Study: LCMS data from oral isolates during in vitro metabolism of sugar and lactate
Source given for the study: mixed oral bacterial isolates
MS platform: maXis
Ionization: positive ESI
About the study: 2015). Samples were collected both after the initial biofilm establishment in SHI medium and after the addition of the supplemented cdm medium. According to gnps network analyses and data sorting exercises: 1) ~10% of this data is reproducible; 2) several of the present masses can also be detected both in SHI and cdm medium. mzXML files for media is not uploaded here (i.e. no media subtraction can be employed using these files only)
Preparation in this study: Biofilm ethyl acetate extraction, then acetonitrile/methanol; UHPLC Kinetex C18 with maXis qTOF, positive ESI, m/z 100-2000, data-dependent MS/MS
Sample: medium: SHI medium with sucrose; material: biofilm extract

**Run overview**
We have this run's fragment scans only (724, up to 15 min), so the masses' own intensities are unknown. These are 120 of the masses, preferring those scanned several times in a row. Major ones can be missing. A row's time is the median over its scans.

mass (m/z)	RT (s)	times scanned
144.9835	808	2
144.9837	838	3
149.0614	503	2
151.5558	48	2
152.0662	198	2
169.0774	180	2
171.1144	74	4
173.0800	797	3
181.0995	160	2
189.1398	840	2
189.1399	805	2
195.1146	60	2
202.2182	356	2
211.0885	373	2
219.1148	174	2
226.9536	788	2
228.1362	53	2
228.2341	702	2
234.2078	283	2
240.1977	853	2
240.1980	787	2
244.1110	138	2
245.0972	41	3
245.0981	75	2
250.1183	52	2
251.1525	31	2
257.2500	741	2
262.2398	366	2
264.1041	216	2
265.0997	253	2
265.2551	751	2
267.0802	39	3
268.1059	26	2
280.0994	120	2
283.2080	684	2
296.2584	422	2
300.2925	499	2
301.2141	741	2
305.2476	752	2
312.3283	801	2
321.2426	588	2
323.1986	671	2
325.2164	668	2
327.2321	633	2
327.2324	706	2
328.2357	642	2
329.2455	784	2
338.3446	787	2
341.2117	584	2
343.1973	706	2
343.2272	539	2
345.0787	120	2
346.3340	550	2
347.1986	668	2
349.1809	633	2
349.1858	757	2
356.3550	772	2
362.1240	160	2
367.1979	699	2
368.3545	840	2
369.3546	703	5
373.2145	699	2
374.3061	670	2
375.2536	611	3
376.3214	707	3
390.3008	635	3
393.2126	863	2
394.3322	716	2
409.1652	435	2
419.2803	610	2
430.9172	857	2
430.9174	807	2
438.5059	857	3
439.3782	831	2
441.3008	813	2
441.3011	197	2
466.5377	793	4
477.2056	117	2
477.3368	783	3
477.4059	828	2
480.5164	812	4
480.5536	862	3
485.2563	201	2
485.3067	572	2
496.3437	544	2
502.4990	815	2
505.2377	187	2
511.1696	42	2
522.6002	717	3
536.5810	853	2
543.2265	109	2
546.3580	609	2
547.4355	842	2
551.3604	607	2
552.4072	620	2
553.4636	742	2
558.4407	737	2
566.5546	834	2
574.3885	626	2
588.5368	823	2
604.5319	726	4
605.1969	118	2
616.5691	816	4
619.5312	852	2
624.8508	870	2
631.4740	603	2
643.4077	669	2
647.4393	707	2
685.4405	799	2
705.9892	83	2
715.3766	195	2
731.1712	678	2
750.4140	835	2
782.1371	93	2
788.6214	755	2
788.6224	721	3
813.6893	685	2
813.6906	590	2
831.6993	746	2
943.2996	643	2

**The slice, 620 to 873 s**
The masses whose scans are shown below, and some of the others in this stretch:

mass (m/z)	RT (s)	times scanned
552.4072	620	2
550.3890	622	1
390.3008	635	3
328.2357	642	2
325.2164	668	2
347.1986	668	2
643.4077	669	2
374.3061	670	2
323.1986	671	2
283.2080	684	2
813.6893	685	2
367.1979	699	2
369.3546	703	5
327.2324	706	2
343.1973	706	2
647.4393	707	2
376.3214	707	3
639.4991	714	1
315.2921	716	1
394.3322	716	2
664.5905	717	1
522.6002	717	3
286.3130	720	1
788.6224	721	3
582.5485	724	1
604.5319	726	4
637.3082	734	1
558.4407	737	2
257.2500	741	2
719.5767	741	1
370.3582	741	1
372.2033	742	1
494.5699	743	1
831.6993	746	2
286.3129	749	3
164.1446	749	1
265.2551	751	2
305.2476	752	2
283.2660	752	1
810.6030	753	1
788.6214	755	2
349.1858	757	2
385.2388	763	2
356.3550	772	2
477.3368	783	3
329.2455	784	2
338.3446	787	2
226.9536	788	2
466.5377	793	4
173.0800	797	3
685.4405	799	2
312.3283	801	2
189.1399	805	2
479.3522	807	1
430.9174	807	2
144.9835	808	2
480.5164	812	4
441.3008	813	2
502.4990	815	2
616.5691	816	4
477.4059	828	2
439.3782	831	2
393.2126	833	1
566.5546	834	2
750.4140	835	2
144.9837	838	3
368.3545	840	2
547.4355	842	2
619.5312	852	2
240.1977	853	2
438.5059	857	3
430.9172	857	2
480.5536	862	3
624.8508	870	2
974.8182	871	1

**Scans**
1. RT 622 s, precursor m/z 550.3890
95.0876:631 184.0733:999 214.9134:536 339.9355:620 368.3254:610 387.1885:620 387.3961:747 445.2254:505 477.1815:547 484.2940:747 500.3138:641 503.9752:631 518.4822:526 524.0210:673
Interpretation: Tentative composition C28H57NO7P+. Much of the strong signal is not assigned to this ion.

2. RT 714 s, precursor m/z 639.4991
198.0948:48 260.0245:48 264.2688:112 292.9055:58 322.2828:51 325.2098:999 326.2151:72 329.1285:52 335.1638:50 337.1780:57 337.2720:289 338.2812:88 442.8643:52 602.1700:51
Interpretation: Tentative composition C36H67N2O7+. A better scan would help confirm this.
Fragment ions:
- 198.0948 C6H16NO6+
- 264.2688 C18H34N+
- 325.2098 C17H29N2O4+
- 335.1638 C22H23O3+
- 338.2812 C24H36N+

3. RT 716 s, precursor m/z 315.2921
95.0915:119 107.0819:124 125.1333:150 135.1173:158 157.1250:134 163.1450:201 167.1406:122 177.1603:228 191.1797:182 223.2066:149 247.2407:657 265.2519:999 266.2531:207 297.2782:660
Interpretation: Neutral losses: H2O to 297.2782. Candidate ion formulas, none certain: C19H39O3+, score 0.85. The first would be C19H38O3 as [M+H]+. If C19H39O3+: peaks explained: 297.2782 C19H37O2+, 265.2519 C18H33O+, 247.2407 C18H31+, 135.1173 C10H15+, 125.1333 C9H17+. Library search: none.

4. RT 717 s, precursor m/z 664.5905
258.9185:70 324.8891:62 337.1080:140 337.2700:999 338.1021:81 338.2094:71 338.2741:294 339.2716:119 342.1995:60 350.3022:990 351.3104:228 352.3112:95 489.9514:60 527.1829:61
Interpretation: Tentative composition C39H79NNaO5+.

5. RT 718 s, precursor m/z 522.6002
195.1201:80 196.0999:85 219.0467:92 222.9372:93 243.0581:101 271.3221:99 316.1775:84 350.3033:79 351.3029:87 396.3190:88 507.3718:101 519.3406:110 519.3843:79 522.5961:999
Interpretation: Tentative composition C36H76N+. A better scan would help confirm this.

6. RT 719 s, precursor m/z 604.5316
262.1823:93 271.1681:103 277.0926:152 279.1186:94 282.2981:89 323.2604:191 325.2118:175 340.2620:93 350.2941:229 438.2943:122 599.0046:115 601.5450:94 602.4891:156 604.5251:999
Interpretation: The ion is C36H71NNaO4+. This ion alone may not settle the call.

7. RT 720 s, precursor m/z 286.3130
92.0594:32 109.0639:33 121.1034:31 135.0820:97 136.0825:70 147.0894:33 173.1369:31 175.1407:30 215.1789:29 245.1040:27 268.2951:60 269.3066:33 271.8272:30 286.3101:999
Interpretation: Tentative composition C18H40NO+. A better scan would help confirm this.

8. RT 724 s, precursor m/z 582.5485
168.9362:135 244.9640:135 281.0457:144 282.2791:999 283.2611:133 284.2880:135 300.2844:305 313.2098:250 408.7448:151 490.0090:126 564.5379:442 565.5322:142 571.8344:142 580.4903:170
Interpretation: Probably Cer 36:1;O3, C36H71NO4, as [M+H]+. Much of the strong signal is not assigned to this ion.

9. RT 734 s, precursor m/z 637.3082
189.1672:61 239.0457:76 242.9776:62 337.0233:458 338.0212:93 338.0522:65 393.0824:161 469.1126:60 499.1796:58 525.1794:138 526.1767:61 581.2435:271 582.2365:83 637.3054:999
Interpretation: Ion C33H51O8P2+, likely [M+H]+ of C33H50O8P2; structure open. A better scan would help confirm this.
Possible structures for C33H50O8P2 [M+H]+ (probability):
- CC(C)(C)c1ccc(OP2(=O)OCC3(CO2)COP(=O)(Oc2ccc(C(C)(C)C)cc2C(C)(C)C)OC3)c(C(C)(C)C)c1 35%
- not listed 65%
Fragment ions:
- 393.0824 C15H23O8P2+
- 469.1126 C21H27O8P2+ (loss of C12H24)
- 525.1794 C25H35O8P2+ (loss of C8H16)
- 581.2435 C29H43O8P2+ (loss of C4H8)
- 637.3054 C33H51O8P2+ precursor

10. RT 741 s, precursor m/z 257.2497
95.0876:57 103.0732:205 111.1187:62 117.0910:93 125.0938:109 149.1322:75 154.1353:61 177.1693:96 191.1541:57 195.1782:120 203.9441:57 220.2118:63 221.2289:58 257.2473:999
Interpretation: Tentative composition C16H33O2+.

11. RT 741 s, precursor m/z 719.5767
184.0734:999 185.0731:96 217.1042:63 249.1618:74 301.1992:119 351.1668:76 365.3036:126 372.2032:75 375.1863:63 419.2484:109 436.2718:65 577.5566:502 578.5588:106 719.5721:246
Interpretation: Tentative composition C39H80N2O7P+. A better scan would help confirm this.

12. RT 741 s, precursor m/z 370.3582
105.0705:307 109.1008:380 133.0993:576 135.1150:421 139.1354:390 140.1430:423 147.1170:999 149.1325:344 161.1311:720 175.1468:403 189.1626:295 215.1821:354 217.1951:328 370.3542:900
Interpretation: Small ions: 140.1430 C9H18N+. No confident formula. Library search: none.

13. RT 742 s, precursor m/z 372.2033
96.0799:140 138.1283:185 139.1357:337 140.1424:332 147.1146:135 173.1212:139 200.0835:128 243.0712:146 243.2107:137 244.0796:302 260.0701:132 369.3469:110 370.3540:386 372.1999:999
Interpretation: Small ions: 140.1424 C9H18N+, 138.1283 C9H16N+. No confident formula. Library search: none.

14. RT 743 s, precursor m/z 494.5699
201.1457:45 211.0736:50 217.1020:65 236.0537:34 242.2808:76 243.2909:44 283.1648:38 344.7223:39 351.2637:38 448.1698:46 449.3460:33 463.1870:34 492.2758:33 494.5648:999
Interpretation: Tentative composition C34H72N+. A better scan would help confirm this.

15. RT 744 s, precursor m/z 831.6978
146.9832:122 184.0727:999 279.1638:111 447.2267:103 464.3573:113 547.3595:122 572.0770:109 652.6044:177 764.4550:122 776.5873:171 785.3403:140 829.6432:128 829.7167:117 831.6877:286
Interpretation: Tentative composition C47H96N2O7P+.
Fragment ions:
- 146.9832 C4H4O4P+
- 184.0727 C5H15NO4P+
- 652.6044 C44H78NO2+
- 831.6877 C47H96N2O7P+ precursor

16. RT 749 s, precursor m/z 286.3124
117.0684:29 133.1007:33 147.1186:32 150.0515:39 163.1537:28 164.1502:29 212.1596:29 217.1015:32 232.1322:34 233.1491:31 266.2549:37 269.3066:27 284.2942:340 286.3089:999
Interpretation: Tentative composition C18H40NO+.

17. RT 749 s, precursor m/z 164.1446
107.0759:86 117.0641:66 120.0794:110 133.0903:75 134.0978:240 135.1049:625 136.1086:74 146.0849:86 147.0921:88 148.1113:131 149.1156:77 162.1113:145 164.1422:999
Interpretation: Ion C11H18N+, likely [M+H]+ of C11H17N; structure open. A better scan would help confirm this.
Fragment ions:
- 120.0794 C8H10N+ (loss of C3H8)
- 134.0978 C9H12N+ (loss of C2H6)
- 148.1113 C10H14N+ (loss of CH4)
- 164.1422 C11H18N+ precursor

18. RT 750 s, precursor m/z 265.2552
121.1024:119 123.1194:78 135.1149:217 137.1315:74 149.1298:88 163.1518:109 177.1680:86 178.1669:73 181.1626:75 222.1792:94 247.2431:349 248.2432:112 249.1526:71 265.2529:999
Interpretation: Tentative composition C18H33O+.

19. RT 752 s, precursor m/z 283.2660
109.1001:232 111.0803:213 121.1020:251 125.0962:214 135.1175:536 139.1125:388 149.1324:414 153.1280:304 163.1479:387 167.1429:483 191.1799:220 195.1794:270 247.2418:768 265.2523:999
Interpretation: Ion C18H35O2+, likely [M+H]+ of C18H34O2; structure open. Likely class: Fatty Acyls.
Fragment ions:
- 109.1001 C8H13+ (loss of C10H22O2)
- 111.0803 C7H11O+ (loss of C11H24O)
- 121.1020 C9H13+
- 125.0962 C8H13O+ (loss of C10H22O)
- 135.1175 C10H15+
- 139.1125 C9H15O+ (loss of C9H20O)
- 149.1324 C11H17+
- 153.1280 C10H17O+ (loss of C8H18O)
- 167.1429 C11H19O+ (loss of C7H16O)
- 247.2418 C18H31+ (loss of 2 H2O)
- 265.2523 C18H33O+ (loss of H2O)

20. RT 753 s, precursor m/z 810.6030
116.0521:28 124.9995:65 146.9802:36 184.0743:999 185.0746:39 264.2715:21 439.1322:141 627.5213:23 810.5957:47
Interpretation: Ion C46H85NO8P+, likely [M+H]+ of C46H84NO8P; structure open. Likely class: Glycerophospholipids.
Fragment ions:
- 124.9995 C2H6O4P+
- 810.5957 C46H85NO8P+ precursor

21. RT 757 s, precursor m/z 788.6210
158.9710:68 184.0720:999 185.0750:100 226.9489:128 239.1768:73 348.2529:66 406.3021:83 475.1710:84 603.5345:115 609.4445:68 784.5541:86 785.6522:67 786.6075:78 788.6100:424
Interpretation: PC 36:1, C44H86NO8P, [M+H]+; phosphatidylcholine by its class-specific fragments.
Fragment ions:
- 184.0720 C5H15NO4P+
- 348.2529 C21H34NO3+
- 603.5345 C39H71O4+
- 609.4445 C32H66O8P+ (loss of C12H21N)
- 788.6100 C44H87NO8P+ precursor

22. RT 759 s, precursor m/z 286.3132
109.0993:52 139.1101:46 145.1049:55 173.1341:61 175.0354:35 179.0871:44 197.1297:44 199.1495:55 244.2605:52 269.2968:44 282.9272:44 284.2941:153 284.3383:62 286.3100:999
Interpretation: Tentative composition C18H40NO+. A better scan would help confirm this.

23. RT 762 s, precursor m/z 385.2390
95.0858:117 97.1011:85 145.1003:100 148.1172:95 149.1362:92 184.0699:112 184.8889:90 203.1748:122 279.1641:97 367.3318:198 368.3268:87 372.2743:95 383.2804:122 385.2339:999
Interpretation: Small ions: 97.1011 C7H13+, 95.0858 C7H11+. No confident formula. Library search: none.

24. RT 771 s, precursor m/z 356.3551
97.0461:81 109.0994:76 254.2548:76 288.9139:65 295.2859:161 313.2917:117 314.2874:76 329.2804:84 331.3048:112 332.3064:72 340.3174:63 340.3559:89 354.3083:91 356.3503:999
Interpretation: The ion is C22H46NO2+.

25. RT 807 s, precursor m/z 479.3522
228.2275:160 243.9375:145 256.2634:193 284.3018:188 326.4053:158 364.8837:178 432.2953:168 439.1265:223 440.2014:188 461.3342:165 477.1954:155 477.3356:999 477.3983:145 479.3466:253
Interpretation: No confident formula. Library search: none.

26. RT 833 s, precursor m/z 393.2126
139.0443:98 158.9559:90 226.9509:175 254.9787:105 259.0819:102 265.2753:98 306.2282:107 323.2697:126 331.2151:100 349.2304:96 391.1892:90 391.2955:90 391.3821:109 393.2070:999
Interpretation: Tentative composition C22H34NOS2+. What was isolated is the M+1 isotope of that ion.

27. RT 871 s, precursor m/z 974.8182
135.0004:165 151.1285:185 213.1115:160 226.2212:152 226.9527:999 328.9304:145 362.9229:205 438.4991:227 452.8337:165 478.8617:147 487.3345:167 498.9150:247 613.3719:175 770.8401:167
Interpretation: Tentative composition C63H108NO6+. Much of the strong signal is not assigned to this ion.

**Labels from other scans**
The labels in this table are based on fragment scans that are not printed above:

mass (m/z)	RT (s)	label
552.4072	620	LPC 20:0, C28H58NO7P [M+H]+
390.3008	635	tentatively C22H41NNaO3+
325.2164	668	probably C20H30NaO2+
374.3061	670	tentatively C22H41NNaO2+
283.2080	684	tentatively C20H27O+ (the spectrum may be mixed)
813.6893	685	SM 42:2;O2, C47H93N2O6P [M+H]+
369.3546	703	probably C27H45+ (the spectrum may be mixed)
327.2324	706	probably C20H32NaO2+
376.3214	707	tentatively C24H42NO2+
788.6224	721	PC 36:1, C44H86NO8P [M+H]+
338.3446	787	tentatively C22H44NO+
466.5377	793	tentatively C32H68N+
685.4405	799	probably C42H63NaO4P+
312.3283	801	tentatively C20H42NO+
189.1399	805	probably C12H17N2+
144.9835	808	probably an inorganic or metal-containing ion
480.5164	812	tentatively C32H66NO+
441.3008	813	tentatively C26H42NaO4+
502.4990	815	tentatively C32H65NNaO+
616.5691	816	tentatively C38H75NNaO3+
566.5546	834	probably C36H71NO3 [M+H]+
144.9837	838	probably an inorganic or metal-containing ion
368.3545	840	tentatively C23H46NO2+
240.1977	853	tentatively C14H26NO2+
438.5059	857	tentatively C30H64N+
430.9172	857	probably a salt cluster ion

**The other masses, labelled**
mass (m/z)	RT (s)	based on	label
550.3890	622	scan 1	tentatively C28H57NO7P+ (the spectrum may be mixed)
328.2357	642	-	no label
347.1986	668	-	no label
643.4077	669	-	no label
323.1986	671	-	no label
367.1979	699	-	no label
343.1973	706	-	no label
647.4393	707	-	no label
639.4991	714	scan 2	tentatively C36H67N2O7+
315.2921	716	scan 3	no label
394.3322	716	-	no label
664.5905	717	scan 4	tentatively C39H79NNaO5+
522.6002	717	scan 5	tentatively C36H76N+
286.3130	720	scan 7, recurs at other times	tentatively C18H40NO+ (perhaps background, or a peak's tail)
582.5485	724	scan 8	likely Cer 36:1;O3, C36H71NO4 [M+H]+ (the spectrum may be mixed)
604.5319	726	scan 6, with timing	probably [M+Na]+ of the molecule that gives 582.5485 (likely Cer 36:1;O3)
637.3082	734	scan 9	probably C33H50O8P2 [M+H]+
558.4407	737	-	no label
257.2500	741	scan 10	tentatively C16H33O2+
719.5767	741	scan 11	tentatively C39H80N2O7P+
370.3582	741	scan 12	no label
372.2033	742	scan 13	no label
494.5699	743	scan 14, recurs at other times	tentatively C34H72N+ (perhaps background, or a peak's tail)
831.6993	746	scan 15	tentatively C47H96N2O7P+
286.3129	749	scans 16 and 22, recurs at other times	tentatively C18H40NO+ (perhaps background, or a peak's tail)
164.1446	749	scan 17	probably C11H17N [M+H]+
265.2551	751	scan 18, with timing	probably [M+H-H2O]+ of the molecule that gives 283.2660 (C18H34O2)
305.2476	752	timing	probably [M+Na]+ of the molecule that gives 283.2660 (C18H34O2)
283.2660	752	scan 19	probably C18H34O2 [M+H]+
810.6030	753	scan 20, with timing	probably C46H84NO8P [M+H]+, though it may just be [M+Na]+ of the molecule that gives 788.6214 (PC 36:1)
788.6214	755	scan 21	PC 36:1, C44H86NO8P [M+H]+
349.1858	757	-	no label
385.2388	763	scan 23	no label
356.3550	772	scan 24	probably C22H46NO2+
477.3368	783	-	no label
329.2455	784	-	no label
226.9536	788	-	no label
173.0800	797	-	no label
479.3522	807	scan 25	no label
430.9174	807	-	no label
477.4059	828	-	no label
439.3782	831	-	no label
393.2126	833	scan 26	perhaps an isotope peak of C22H34NOS2+
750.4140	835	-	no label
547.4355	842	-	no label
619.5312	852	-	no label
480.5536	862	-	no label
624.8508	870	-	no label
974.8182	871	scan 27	tentatively C63H108NO6+ (the spectrum may be mixed)

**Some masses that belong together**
- At 724 s, 2 masses probably come from one molecule, likely Cer 36:1;O3 (C36H71NO4): 582.5485 [M+H]+ and 604.5319 [M+Na]+.
- At 752 s, 3 masses probably come from one molecule, C18H34O2: 283.2660 [M+H]+, 305.2476 [M+Na]+ and 265.2551 [M+H-H2O]+.